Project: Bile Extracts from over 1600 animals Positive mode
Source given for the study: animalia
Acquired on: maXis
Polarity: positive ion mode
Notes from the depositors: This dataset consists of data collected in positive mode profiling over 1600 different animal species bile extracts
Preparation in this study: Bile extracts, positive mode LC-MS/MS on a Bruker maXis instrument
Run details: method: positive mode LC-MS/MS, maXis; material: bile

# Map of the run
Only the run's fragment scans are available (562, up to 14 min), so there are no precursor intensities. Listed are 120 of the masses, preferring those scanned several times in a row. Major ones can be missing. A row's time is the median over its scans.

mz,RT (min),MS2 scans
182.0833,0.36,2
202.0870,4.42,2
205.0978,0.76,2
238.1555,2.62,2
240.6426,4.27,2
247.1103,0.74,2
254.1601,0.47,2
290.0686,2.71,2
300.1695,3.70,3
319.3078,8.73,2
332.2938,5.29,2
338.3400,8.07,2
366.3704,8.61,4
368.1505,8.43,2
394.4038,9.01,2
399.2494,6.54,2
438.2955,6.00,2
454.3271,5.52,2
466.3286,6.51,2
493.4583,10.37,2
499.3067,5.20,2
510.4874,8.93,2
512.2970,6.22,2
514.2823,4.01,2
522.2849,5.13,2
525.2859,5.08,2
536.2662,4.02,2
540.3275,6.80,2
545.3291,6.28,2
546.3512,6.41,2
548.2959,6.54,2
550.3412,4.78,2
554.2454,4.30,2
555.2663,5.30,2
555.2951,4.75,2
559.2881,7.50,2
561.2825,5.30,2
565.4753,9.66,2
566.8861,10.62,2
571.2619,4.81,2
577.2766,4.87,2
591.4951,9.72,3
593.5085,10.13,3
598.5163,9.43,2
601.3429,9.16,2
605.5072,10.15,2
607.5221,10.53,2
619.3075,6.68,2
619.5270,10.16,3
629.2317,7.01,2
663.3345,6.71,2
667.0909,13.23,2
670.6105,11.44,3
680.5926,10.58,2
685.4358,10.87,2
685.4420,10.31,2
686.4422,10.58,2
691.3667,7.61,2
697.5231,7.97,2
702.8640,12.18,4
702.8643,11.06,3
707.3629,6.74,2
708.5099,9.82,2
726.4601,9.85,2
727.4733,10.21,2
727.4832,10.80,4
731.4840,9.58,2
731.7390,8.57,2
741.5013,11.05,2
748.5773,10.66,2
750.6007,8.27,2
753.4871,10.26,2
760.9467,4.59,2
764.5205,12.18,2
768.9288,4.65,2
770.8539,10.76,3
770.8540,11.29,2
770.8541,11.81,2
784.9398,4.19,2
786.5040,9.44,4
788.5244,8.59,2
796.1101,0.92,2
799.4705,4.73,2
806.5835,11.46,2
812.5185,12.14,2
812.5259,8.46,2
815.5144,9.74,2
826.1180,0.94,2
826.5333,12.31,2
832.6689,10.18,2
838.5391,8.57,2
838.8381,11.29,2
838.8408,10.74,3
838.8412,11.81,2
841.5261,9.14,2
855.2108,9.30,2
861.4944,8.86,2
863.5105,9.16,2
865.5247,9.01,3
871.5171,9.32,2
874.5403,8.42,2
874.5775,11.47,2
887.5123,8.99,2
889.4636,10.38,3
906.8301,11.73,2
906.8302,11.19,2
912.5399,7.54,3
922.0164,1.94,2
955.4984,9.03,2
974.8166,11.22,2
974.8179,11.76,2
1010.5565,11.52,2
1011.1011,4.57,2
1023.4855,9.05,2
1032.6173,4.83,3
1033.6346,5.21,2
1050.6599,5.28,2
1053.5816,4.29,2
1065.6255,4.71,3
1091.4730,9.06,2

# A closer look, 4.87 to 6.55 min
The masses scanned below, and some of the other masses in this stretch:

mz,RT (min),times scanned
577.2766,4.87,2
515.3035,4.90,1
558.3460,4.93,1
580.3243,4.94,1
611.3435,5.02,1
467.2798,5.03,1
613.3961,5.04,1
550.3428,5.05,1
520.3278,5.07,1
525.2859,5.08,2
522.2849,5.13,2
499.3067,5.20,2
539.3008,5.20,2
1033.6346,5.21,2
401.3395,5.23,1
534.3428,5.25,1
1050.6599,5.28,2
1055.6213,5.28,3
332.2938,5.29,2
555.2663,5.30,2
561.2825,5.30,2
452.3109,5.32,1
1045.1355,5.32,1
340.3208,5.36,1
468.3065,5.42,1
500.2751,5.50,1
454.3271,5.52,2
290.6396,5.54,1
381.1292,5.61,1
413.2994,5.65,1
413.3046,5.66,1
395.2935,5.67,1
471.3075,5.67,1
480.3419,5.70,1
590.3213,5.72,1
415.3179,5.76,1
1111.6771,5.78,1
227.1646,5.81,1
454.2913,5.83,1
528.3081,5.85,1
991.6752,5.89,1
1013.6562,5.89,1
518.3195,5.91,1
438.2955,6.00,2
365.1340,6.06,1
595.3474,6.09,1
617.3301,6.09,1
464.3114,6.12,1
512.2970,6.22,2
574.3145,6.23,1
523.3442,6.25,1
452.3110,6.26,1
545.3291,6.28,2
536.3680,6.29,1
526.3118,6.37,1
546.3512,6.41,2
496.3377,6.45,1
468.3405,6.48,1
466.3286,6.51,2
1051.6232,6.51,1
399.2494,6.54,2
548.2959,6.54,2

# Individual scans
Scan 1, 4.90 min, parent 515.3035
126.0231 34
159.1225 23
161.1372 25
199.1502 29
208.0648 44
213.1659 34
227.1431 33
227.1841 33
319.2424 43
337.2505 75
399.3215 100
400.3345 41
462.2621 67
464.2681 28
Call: Tentative composition C27H47O7S+. This scan alone may not settle the call.

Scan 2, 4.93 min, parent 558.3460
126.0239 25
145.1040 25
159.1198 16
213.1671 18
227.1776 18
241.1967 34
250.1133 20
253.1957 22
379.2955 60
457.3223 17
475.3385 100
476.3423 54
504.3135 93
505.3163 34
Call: Ion formula C29H52NO7S+; adduct and structure open.

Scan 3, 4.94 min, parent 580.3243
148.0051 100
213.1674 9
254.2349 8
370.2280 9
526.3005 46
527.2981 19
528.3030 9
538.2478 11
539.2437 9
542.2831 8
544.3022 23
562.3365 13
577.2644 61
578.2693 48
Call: Likely formula C29H51NO7S ([M+Na]+, ion C29H51NNaO7S+).

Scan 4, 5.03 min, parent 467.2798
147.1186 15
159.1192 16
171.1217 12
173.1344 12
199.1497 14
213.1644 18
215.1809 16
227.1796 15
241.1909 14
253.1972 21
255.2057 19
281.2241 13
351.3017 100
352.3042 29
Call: Ion formula C26H43O5S+; adduct and structure open. This scan alone may not settle the call. Much of the strong signal is not assigned to this ion.

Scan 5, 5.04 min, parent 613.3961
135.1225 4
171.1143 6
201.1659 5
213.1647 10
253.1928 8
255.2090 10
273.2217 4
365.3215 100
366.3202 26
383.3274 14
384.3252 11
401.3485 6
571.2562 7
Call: Tentative composition C33H57O10+. This scan alone may not settle the call. Much of the strong signal is not assigned to this ion.

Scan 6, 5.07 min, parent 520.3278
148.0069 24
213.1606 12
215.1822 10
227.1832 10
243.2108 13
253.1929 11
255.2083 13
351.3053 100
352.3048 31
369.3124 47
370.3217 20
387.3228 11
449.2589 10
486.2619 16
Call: Tentative composition C26H50NO7S+. This scan alone may not settle the call.

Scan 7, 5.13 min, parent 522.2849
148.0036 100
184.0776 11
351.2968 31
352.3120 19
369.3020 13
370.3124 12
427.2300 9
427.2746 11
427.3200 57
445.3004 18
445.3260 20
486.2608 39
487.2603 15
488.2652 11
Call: Ion formula C26H45NNaO6S+; adduct and structure open. Confidence 0.99. Likely class: Steroids and steroid derivatives.
Ranked candidates for C26H45NO6S [M+Na]+:
Taurodeoxycholic acid, CC(CCC(=O)NCCS(=O)(=O)O)C1CCC2C3CCC4CC(O)CCC4(C)C3CC(O)C12C (0.07)
Taurochenodeoxycholic acid, CC(CCC(=O)NCCS(=O)(=O)O)C1CCC2C3C(O)CC4CC(O)CCC4(C)C3CCC12C (0.06)
not listed (0.87)

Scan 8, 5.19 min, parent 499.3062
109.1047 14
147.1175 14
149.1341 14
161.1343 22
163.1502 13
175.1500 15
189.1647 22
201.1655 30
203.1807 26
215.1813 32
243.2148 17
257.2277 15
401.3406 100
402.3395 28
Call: Ion formula C27H47O6S+; adduct and structure open. This ion alone may not settle the call.

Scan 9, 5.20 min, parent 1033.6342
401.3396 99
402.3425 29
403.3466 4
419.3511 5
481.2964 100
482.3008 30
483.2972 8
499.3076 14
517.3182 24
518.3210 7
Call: Tentative composition C54H97O14S2+. Confidence 0.83. Likely class: Steroids and steroid derivatives.

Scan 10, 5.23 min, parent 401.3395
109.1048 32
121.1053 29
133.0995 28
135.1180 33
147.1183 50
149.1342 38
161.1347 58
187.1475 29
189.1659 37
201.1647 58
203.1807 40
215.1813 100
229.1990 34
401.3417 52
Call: Ion formula C27H45O2+; adduct and structure open. Possibly formed in the source. Much of the strong signal is not assigned to this ion.

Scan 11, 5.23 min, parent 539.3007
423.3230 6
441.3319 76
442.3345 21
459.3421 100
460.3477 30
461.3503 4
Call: Likely formula C27H48O7S ([M+Na]+, ion C27H48NaO7S+). Confidence 0.87. Likely class: Steroids and steroid derivatives.

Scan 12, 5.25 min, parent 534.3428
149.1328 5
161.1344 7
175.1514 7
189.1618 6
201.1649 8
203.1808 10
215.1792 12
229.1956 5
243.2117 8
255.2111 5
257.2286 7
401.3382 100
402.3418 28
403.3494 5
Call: Likely formula C27H48O7S ([M+NH4]+, ion C27H52NO7S+).

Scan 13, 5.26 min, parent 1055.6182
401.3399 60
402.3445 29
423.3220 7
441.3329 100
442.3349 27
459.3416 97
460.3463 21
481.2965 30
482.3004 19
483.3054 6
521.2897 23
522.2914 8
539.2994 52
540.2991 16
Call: Tentative composition C54H96NaO14S2+.

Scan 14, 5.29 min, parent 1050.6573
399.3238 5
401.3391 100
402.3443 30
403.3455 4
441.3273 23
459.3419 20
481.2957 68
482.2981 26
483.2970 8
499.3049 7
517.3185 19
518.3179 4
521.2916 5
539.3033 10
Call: Comes out with scan 11, and the two masses fit one molecule, C27H48O7S, as [M+Na]+ there and [2M+NH4]+ here. So this ion is probably C54H100NO14S2+.

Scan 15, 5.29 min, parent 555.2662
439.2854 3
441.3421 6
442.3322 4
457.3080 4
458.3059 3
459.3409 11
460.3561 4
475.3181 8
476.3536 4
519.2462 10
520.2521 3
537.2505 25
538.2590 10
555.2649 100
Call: Neutral losses: 2 H2O to 519.2462.

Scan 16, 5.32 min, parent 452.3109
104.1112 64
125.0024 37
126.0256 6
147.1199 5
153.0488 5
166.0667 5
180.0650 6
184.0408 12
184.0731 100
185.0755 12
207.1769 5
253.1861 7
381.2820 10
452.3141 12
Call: Likely formula C22H46NO6P ([M+H]+, ion C22H47NO6P+). Confidence 0.88. Likely class: Glycerophospholipids.

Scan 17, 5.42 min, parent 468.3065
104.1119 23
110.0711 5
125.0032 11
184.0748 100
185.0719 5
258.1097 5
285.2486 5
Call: Tentative composition C22H47NO7P+. Confidence 0.90. Likely class: Glycerophospholipids. This scan alone may not settle the call.

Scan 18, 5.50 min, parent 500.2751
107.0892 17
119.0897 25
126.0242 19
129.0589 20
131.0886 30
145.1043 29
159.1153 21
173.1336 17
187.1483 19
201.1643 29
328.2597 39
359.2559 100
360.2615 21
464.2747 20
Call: Neutral losses: C2H8NO4P to 359.2559. Ion formula C25H43NO7P+; adduct and structure open. This scan alone may not settle the call.

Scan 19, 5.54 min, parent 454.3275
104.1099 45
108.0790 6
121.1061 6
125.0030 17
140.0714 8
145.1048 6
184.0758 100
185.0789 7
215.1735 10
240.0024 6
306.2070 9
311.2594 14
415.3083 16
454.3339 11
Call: Likely formula C22H48NO6P ([M+H]+, ion C22H49NO6P+).

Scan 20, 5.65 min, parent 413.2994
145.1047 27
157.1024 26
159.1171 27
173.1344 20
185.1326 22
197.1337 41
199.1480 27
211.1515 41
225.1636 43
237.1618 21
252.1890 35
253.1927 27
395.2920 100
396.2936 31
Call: Fragments with one fitting formula: 159.1171 C12H15+.

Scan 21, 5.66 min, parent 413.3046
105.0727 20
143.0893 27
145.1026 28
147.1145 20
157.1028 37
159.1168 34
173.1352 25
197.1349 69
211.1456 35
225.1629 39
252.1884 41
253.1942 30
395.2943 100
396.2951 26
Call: Neutral losses: H2O to 395.2943. Ion formula C27H41O3+; adduct and structure open. This scan alone may not settle the call. Much of the strong signal is not assigned to this ion.

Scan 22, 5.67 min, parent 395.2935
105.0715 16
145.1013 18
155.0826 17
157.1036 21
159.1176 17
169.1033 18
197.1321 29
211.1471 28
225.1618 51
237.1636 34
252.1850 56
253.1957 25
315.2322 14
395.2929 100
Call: Fragments with one fitting formula: 159.1176 C12H15+, 145.1013 C11H13+.

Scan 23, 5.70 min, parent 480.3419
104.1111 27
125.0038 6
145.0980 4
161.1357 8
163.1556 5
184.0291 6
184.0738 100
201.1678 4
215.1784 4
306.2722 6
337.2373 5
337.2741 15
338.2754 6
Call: Likely formula C24H50NO6P ([M+H]+, ion C24H51NO6P+). Confidence 0.78.
Ranked candidates for C24H50NO6P [M+H]+:
CCCCCCCCCCCCCCCC1OCC(COP(=O)([O-])OCC[N+](C)(C)C)O1 (0.23)
not listed (0.77)

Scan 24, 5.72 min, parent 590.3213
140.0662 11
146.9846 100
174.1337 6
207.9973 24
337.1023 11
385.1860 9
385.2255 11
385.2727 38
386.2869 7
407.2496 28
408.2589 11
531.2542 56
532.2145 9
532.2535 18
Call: Tentatively the lipid LPC 22:6 (C30H50NO7P, [M+Na]+). Confidence 0.59.

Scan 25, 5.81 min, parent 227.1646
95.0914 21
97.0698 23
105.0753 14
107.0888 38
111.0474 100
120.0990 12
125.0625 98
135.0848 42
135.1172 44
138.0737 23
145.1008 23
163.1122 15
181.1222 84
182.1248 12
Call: Ion formula C13H23O3+; adduct and structure open. This scan alone may not settle the call. Much of the strong signal is not assigned to this ion.

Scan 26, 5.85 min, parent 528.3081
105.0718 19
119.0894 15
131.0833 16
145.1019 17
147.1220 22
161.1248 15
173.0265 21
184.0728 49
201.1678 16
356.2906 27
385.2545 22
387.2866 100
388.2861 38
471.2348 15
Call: Ion formula C27H47NO7P+; adduct and structure open. This scan alone may not settle the call.

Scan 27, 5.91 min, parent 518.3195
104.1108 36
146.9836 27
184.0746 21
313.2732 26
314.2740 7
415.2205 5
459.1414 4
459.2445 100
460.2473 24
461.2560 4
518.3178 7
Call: Ion formula C24H50NNaO7P+; adduct and structure open. This scan alone may not settle the call.

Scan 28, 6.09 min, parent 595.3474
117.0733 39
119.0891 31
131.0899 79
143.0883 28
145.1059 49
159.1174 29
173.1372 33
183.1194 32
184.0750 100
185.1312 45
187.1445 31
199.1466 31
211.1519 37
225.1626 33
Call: Fragments with one fitting formula: 159.1174 C12H15+.

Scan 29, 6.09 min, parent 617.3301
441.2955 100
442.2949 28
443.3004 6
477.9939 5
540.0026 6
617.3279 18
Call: Tentative composition C32H50NaO10+. This ion alone may not settle the call. Confidence 0.53.

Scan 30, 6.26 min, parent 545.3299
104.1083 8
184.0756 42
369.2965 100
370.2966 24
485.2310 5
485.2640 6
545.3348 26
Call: Tentative composition C25H51N2NaO7P+. This ion alone may not settle the call. Confidence 0.60.

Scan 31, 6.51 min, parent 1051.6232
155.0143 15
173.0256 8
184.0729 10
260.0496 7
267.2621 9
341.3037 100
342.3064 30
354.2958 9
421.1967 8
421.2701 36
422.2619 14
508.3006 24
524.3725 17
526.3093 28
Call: Ion formula C48H97N2O18P2+; adduct and structure open. Confidence 0.93. Likely class: Glycerophospholipids.

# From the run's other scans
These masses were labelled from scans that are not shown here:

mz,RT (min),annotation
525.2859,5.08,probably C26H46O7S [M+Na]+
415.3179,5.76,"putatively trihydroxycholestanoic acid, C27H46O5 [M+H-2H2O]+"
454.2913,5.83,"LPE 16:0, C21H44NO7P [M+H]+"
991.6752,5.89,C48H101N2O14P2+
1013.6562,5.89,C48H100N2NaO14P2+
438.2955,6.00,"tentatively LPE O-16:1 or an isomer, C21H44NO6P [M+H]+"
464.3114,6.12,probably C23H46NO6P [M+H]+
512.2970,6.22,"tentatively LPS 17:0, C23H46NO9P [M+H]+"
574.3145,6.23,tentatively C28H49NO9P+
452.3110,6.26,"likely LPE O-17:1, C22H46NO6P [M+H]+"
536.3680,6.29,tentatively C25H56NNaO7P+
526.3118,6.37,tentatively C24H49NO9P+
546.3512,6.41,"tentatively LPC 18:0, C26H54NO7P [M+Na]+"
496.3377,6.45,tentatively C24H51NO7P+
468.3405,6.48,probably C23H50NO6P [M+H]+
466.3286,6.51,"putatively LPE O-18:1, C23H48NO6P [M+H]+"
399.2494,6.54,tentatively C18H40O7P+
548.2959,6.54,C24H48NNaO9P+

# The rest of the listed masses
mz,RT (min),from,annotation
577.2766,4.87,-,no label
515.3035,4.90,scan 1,tentatively C27H47O7S+
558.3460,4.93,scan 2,probably C29H52NO7S+
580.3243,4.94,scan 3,probably C29H51NO7S [M+Na]+
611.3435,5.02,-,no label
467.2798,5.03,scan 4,probably C26H43O5S+ (the spectrum may be mixed)
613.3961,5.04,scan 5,tentatively C33H57O10+ (the spectrum may be mixed)
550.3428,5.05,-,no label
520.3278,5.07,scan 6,tentatively C26H50NO7S+
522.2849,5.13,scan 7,C26H45NNaO6S+
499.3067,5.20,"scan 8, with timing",probably [M+H-H2O]+ of the molecule that gives 534.3428 (C27H48O7S)
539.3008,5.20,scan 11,probably C27H48O7S [M+Na]+
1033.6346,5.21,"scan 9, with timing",probably [2M+H]+ of the molecule that gives 539.3008 (C27H48O7S)
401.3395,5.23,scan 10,probably C27H45O2+ (the spectrum may be mixed)
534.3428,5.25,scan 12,probably C27H48O7S [M+NH4]+
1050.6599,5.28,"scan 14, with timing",probably [2M+NH4]+ of the molecule that gives 539.3008 (C27H48O7S)
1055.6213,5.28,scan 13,tentatively C54H96NaO14S2+
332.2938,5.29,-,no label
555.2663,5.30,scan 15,no label
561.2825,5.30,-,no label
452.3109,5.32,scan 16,probably C22H46NO6P [M+H]+
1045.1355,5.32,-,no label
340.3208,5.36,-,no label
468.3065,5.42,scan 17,tentatively C22H47NO7P+
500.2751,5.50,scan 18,probably C25H43NO7P+
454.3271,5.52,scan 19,probably C22H48NO6P [M+H]+
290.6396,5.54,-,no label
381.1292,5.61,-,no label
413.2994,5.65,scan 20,no label
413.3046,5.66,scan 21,probably C27H41O3+ (the spectrum may be mixed)
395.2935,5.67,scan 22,no label
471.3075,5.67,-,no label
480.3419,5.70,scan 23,probably C24H50NO6P [M+H]+
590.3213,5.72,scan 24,"tentatively LPC 22:6, C30H50NO7P [M+Na]+"
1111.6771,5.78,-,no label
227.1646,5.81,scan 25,probably C13H23O3+ (the spectrum may be mixed)
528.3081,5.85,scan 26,probably C27H47NO7P+
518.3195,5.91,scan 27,probably C24H50NNaO7P+
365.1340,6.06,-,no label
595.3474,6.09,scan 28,no label
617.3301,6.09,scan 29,tentatively C32H50NaO10+
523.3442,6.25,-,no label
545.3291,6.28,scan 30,tentatively C25H51N2NaO7P+
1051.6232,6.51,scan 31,C48H97N2O18P2+

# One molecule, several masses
- At 5.20 min, 3 masses probably come from one molecule, C27H48O7S: 539.3008 [M+Na]+, 1033.6346 [2M+H]+ and 1050.6599 [2M+NH4]+.
- At 5.25 min, 2 masses probably come from one molecule, C27H48O7S: 534.3428 [M+NH4]+ and 499.3067 [M+H-H2O]+.